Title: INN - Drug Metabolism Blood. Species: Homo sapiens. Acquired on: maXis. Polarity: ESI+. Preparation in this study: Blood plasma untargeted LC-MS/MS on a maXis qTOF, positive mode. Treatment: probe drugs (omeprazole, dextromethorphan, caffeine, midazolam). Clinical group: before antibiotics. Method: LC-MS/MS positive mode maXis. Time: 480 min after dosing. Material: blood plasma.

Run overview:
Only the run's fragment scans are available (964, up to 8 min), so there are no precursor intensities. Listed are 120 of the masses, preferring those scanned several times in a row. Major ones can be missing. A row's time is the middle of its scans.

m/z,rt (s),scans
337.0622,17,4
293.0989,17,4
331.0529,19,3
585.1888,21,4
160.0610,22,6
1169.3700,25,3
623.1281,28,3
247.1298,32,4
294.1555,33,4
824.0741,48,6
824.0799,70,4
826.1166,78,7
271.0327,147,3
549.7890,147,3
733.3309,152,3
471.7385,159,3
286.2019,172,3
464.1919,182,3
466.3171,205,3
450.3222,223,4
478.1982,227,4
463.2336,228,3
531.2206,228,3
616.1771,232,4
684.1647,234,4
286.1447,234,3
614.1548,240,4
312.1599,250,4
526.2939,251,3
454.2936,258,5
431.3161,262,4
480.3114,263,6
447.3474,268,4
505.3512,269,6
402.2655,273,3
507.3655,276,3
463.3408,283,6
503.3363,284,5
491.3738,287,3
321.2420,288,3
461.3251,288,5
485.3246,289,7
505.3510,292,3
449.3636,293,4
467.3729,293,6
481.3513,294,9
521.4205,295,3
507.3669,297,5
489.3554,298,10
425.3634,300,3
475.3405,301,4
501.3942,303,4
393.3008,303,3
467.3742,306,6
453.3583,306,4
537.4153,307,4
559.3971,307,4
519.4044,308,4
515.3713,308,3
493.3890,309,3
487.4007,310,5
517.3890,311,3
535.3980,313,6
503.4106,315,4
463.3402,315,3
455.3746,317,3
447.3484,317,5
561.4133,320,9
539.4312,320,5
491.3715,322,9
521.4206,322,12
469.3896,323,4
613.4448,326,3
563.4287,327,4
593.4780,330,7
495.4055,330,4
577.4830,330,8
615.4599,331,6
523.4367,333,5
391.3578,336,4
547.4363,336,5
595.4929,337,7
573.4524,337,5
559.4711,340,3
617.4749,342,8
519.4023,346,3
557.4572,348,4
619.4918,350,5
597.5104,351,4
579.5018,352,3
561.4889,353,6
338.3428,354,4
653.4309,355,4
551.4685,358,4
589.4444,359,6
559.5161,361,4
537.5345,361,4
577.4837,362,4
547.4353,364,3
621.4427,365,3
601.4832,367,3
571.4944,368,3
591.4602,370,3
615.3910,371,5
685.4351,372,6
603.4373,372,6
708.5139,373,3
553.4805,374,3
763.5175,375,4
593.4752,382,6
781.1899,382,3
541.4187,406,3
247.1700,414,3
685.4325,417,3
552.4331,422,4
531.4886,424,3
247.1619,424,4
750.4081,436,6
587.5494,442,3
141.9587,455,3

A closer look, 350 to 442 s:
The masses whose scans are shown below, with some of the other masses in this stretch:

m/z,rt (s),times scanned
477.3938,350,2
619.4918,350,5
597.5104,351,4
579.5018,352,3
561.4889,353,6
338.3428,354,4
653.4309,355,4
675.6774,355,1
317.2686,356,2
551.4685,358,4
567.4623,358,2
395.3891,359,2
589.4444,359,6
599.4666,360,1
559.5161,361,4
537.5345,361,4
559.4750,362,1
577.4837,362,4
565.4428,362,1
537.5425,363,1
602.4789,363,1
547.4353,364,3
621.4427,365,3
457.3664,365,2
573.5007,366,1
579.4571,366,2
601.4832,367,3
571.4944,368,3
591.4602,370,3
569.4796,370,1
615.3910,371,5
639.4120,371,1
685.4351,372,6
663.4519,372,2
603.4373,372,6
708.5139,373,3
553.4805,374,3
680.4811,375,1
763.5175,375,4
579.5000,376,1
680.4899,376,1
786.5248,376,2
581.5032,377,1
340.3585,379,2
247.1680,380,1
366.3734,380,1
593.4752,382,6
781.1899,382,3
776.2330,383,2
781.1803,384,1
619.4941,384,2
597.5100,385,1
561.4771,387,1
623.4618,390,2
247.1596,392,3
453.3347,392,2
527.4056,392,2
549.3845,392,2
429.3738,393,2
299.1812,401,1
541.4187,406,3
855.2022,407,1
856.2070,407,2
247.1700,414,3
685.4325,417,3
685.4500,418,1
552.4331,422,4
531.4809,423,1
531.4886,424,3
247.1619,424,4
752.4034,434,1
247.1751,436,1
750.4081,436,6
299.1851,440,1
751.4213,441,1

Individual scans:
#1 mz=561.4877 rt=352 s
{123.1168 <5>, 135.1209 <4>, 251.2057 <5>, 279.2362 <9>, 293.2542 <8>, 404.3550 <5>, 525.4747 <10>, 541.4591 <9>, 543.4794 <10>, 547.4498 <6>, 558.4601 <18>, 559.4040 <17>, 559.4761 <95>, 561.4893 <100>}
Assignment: Tentative composition C36H65O4+. This scan alone may not settle the call.

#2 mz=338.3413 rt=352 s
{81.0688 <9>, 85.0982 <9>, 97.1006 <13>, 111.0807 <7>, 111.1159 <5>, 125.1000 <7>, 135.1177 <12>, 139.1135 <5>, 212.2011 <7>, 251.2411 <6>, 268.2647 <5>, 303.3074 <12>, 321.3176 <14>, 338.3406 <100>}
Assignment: Assigned ions: 321.3176 C22H41O+, 303.3074 C22H39+, 212.2011 C13H26NO+, 135.1177 C10H15+, 97.1006 C7H13+, 81.0688 C6H9+. Tentatively the lipid FA 22:1 amide (C22H43NO, [M+H]+). Confidence 0.65.

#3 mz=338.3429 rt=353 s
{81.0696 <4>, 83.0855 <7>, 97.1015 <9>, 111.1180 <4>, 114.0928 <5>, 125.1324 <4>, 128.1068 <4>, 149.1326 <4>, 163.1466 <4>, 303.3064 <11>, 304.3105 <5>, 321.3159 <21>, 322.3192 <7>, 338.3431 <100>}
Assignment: [M+H]+ of FA 22:1 amide, C22H43NO; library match, given at the level the spectrum supports. Compound class: fatty acid amide.

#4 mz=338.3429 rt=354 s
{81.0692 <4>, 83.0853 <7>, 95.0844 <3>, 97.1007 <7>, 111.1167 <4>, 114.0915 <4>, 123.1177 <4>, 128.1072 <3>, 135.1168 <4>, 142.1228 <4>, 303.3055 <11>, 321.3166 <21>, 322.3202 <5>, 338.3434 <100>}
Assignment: C22H43NO, seen as [M+H]+: FA 22:1 amide.

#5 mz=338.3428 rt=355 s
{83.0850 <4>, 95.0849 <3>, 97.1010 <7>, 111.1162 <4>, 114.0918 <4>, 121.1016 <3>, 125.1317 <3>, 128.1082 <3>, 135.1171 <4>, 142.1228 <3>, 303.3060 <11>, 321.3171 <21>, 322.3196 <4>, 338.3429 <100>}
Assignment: Neutral losses: H3N (ammonia) to 321.3171. C22H43NO, seen as [M+H]+: FA 22:1 amide.

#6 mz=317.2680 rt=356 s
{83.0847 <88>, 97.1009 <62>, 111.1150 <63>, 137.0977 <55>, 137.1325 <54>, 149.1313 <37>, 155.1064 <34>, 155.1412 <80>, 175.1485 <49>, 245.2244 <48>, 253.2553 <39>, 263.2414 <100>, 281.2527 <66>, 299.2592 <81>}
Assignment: Composition C18H37O4+; not identified further. Confidence 1.00.

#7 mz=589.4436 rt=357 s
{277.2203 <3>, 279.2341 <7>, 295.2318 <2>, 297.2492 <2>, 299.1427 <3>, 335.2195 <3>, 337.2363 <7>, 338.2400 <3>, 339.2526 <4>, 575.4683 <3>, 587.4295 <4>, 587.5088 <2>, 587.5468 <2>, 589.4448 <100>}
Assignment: Tentative composition C34H62NaO6+. Another ion of the same compound would help confirm this. Confidence 0.61.

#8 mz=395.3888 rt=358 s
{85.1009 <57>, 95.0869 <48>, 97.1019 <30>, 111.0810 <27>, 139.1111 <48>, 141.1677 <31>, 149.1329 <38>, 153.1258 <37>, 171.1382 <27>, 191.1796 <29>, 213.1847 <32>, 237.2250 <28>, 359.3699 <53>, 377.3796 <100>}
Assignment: Fragments: 377.3796 C26H49O+, 359.3699 C26H47+, 149.1329 C11H17+, 139.1111 C9H15O+, 95.0869 C7H11+, 85.1009 C6H13+. Tentative composition C26H51O2+. Confidence 0.86.
Ranked candidates for C26H52O3 [M+H-H2O]+: 20-hydroxyhexacosanoic acid, CCCCCCC(O)CCCCCCCCCCCCCCCCCCC(=O)O: 5% | 9-hydroxyhexacosanoic acid, CCCCCCCCCCCCCCCCCC(O)CCCCCCCC(=O)O: 3% | 25-hydroxyhexacosanoic acid, CC(O)CCCCCCCCCCCCCCCCCCCCCCCC(=O)O: 3% | not listed: 89%

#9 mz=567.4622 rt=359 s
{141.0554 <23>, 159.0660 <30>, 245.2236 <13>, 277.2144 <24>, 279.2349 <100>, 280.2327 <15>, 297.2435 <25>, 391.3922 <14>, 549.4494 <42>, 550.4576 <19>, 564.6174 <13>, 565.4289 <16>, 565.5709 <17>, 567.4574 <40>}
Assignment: Fragment formulas: 549.4494 C34H61O5+, 297.2435 C18H33O3+, 279.2349 C18H31O2+, 277.2144 C18H29O2+, 159.0660 C7H11O4+, 141.0554 C7H9O3+. Tentative composition C34H63O6+. Confidence 0.61.

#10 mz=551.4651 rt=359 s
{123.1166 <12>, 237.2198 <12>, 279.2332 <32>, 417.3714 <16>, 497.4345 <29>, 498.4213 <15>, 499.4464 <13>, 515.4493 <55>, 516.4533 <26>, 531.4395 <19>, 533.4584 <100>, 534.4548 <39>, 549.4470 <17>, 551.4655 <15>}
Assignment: Tentative composition C34H63O5+. This scan alone may not settle the call. Confidence 0.79.

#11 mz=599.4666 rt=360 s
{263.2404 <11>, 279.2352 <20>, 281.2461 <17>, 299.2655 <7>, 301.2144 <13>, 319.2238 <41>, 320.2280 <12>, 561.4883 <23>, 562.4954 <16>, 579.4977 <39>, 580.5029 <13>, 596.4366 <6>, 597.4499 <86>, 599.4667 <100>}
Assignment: Tentative composition C36H64NaO5+. Another ion of the same compound would help confirm this.

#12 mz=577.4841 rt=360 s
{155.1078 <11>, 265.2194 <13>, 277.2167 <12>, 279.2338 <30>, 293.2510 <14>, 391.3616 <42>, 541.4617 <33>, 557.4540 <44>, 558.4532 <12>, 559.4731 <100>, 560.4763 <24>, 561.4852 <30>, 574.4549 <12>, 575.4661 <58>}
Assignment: Fragment formulas: 559.4731 C36H63O4+, 391.3616 C26H47O2+. Tentative composition C36H65O5+. Confidence 0.83.

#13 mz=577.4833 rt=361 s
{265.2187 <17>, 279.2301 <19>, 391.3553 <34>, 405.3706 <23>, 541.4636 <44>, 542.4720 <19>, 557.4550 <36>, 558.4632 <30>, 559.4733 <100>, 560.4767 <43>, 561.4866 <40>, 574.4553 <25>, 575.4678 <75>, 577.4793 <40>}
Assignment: Tentative composition C36H65O5+. Confidence 0.82.

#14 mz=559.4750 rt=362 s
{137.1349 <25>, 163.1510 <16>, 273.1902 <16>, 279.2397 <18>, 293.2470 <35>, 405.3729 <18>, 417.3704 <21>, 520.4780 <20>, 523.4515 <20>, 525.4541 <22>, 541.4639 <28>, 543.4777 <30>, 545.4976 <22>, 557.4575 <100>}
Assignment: Tentative composition C36H63O4+. Another ion of the same compound would help confirm this.

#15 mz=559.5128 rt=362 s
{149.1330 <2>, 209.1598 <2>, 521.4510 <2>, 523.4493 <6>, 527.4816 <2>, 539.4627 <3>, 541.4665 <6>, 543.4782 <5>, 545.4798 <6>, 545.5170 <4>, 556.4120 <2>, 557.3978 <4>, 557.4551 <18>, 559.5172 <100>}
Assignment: Tentative composition C34H68N2NaO2+. Another ion of the same compound would help confirm this.

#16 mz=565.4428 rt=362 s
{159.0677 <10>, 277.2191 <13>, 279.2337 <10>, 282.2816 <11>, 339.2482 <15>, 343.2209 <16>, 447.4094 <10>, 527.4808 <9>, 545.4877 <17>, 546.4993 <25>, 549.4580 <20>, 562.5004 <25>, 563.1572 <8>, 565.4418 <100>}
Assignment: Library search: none. No confident formula.

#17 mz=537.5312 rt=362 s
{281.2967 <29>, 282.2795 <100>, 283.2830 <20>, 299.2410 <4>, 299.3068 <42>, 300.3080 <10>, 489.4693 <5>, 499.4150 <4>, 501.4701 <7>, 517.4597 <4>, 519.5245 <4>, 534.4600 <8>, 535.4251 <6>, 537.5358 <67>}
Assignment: Tentatively N-[2-(hexadecanoylamino)ethyl]hexadecanamide, CCCCCCCCCCCCCCCC(=O)NCCNC(=O)CCCCCCCCCCCCCCC or a related isomer (C34H68N2O2, [M+H]+). Confidence 0.63. Likely class: Fatty Acyls. This scan alone may not settle the call.

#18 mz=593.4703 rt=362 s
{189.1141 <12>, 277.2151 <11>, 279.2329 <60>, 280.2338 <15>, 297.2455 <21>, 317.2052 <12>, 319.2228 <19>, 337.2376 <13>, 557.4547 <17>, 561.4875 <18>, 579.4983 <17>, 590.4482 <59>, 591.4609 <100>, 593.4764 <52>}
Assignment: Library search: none. No confident formula.

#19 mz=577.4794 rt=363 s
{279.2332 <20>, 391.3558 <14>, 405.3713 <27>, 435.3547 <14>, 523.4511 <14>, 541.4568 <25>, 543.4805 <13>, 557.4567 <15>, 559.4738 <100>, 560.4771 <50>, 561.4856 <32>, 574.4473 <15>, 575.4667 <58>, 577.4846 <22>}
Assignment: Tentative composition C36H65O5+. Confidence 0.59.

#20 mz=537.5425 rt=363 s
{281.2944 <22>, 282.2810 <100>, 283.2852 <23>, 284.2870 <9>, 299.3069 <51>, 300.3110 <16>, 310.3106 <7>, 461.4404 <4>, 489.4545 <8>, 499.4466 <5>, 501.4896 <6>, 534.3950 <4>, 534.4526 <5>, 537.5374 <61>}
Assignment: Tentatively N-[2-(hexadecanoylamino)ethyl]hexadecanamide, CCCCCCCCCCCCCCCC(=O)NCCNC(=O)CCCCCCCCCCCCCCC or a related isomer (C34H68N2O2, [M+H]+). Confidence 0.68.

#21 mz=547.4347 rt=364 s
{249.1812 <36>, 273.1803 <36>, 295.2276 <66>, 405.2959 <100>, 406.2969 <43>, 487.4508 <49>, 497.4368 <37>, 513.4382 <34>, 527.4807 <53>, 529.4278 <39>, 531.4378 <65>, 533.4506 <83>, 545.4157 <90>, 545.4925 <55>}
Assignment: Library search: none. No confident formula. Losses from the precursor: H2O to 529.4278.

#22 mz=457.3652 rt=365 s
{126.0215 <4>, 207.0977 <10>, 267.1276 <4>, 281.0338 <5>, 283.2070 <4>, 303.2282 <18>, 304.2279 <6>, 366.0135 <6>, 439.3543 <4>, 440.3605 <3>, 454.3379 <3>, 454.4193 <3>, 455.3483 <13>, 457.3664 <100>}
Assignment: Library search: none. Candidate ion formulas, none certain: C25H49N2O5+, score 0.22. Losses from the precursor: H2O to 439.3543.

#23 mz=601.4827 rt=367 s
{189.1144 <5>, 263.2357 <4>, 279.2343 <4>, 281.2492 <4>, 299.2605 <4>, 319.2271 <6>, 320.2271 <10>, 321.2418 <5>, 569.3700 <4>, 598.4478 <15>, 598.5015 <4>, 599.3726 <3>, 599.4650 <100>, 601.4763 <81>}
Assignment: Tentative composition C38H65O5+. This scan alone may not settle the call.

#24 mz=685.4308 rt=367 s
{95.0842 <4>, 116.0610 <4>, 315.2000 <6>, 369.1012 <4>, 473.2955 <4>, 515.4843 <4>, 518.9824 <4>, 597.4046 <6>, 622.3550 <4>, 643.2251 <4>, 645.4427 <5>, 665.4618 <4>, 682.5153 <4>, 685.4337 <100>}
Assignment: Tentative composition C42H63NaO4P+. Another ion of the same compound would help confirm this.

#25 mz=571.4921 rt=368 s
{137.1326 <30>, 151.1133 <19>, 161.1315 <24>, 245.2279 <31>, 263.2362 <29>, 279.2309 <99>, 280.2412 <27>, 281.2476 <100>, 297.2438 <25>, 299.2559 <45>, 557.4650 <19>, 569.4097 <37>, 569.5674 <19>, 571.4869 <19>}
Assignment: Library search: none. Candidate ion formulas, none certain: C34H67O6+, score 0.66. Top candidate: [M+H]+ of C34H66O6. Low-mass fragments fit 151.1133 C10H15O+.

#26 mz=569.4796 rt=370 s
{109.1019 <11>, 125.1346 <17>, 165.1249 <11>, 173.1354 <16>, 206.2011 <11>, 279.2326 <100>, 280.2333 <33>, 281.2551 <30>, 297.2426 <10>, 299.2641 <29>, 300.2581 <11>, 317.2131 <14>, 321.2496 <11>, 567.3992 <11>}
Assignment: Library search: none. No confident formula. Low-mass fragments fit 109.1019 C8H13+.

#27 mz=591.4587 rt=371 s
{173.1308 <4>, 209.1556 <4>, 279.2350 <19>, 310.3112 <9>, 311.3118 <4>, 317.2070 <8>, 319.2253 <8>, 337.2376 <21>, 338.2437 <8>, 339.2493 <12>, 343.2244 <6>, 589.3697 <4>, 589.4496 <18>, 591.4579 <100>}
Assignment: Tentative composition C36H63O6+. This scan alone may not settle the call. Confidence 0.77.

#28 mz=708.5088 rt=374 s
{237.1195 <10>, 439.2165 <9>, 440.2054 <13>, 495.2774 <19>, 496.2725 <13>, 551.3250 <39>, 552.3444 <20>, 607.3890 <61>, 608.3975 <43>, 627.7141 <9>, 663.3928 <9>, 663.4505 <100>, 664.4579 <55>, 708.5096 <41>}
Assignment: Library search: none. Candidate ion formulas, none certain: C40H70NO9+, score 0.17. Losses from the precursor: C2H7N to 663.4505.

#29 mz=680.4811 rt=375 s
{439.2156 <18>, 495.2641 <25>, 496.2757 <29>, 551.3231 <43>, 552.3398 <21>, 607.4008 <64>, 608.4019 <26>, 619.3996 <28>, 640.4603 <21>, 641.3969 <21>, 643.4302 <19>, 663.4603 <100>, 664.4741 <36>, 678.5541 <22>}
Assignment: Likely Tris(2,4-di-tert-butylphenyl)phosphate, CC(C)(C)c1ccc(OP(=O)(Oc2ccc(C(C)(C)C)cc2C(C)(C)C)Oc2ccc(C(C)(C)C)cc2C(C)(C)C)c(C(C)(C)C)c1 (C42H63O4P, [M+NH4]+).

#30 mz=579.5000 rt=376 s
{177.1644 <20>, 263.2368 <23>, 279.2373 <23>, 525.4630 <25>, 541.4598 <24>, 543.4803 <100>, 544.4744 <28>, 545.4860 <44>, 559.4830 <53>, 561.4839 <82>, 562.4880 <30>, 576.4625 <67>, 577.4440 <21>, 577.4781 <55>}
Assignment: Tentative composition C36H67O5+.

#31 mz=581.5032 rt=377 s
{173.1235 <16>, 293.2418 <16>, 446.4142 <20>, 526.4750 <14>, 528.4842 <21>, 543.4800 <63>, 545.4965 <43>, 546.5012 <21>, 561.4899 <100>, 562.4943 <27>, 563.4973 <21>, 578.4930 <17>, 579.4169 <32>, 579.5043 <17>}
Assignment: Tentative composition C36H67O5+. The selected precursor is its M+2 isotope peak.

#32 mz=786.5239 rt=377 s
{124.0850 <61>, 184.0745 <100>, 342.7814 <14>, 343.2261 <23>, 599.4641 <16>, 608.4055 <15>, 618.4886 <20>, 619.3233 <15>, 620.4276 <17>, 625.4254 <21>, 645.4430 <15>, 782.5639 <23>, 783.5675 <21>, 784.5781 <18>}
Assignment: Tentative composition C42H77NO10P+. This scan alone may not settle the call. Confidence 0.69.

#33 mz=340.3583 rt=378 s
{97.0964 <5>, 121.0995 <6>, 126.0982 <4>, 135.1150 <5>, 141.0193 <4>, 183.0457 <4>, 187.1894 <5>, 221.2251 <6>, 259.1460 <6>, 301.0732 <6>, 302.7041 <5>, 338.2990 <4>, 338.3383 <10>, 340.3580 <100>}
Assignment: Tentative composition C22H46NO+. This scan alone may not settle the call.

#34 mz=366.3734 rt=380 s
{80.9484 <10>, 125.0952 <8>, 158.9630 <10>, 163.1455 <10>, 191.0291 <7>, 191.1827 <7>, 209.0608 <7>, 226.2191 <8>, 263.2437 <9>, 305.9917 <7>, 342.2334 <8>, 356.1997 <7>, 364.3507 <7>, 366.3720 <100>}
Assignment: Composition C24H48NO+; not identified further. This scan alone may not settle the call.

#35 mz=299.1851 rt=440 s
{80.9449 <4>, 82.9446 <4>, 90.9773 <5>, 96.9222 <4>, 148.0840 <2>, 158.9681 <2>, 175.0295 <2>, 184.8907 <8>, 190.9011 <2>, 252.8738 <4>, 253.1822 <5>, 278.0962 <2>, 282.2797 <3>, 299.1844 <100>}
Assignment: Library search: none. No confident formula.

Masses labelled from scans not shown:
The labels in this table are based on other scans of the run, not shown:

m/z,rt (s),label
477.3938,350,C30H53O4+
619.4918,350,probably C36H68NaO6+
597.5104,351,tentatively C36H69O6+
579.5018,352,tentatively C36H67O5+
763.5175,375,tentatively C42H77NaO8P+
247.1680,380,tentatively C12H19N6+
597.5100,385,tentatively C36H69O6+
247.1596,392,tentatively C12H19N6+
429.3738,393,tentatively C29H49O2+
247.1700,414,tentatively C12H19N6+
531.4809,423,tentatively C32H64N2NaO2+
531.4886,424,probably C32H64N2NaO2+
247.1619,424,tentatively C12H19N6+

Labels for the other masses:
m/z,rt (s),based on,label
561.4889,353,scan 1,tentatively C36H65O4+
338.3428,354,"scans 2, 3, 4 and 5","putatively FA 22:1 amide, C22H43NO [M+H]+, usually a lab contaminant"
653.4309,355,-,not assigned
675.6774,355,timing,"probably [2M+H]+ of the molecule that gives 338.3428 (putatively FA 22:1 amide), usually a lab contaminant"
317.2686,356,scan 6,C18H37O4+
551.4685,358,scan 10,tentatively C34H63O5+
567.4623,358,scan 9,tentatively C34H63O6+
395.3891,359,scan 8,tentatively C26H51O2+
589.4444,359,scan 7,tentatively C34H62NaO6+
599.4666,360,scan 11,tentatively C36H64NaO5+
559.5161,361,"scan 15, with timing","probably [M+Na]+ of the molecule that gives 537.5345 (tentatively N-[2-(hexadecanoylamino)ethyl]hexadecanamide or an isomer), usually a lab contaminant"
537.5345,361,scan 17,"tentatively N-[2-(hexadecanoylamino)ethyl]hexadecanamide or an isomer, C34H68N2O2 [M+H]+, usually a lab contaminant"
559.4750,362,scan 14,tentatively C36H63O4+
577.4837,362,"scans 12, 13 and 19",tentatively C36H65O5+
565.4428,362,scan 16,not assigned
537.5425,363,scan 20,"tentatively N-[2-(hexadecanoylamino)ethyl]hexadecanamide or an isomer, C34H68N2O2 [M+H]+, usually a lab contaminant"
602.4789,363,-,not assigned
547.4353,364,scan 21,not assigned
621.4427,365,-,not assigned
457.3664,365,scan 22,not assigned
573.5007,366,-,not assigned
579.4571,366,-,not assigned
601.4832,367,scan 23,tentatively C38H65O5+
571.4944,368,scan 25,not assigned
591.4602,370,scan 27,tentatively C36H63O6+
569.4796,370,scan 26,not assigned
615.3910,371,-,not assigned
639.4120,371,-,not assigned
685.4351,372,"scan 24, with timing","probably [M+Na]+ of the molecule that gives 680.4811 (likely Tris(2,4-di-tert-butylphenyl)phosphate), usually a lab contaminant"
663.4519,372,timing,"probably [M+H]+ of the molecule that gives 680.4811 (likely Tris(2,4-di-tert-butylphenyl)phosphate), usually a lab contaminant"
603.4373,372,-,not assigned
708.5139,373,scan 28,not assigned
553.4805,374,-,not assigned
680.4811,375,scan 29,"likely Tris(2,4-di-tert-butylphenyl)phosphate, C42H63O4P [M+NH4]+, usually a lab contaminant"
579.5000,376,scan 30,tentatively C36H67O5+
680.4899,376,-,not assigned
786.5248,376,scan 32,tentatively C42H77NO10P+
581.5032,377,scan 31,perhaps an isotope peak of C36H67O5+
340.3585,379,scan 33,tentatively C22H46NO+
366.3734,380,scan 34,probably C24H48NO+
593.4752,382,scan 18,not assigned
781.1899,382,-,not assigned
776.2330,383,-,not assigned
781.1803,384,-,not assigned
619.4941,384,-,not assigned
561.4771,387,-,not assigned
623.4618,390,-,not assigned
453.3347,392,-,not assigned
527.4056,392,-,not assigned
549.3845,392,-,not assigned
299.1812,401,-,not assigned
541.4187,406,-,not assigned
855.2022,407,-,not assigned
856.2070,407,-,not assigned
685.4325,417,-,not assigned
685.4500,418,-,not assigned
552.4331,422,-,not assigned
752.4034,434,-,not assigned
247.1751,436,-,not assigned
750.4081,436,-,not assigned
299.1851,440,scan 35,not assigned
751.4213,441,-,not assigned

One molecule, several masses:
- At 354 s, 2 masses probably come from one molecule, putatively FA 22:1 amide (C22H43NO), usually a lab contaminant: 338.3428 [M+H]+ and 675.6774 [2M+H]+.
- At 361 s, 2 masses probably come from one molecule, tentatively N-[2-(hexadecanoylamino)ethyl]hexadecanamide or an isomer (C34H68N2O2), usually a lab contaminant: 537.5345 [M+H]+ and 559.5161 [M+Na]+.
- At 375 s, 3 masses probably come from one molecule, likely Tris(2,4-di-tert-butylphenyl)phosphate (C42H63O4P), usually a lab contaminant: 680.4811 [M+NH4]+, 663.4519 [M+H]+ and 685.4351 [M+Na]+.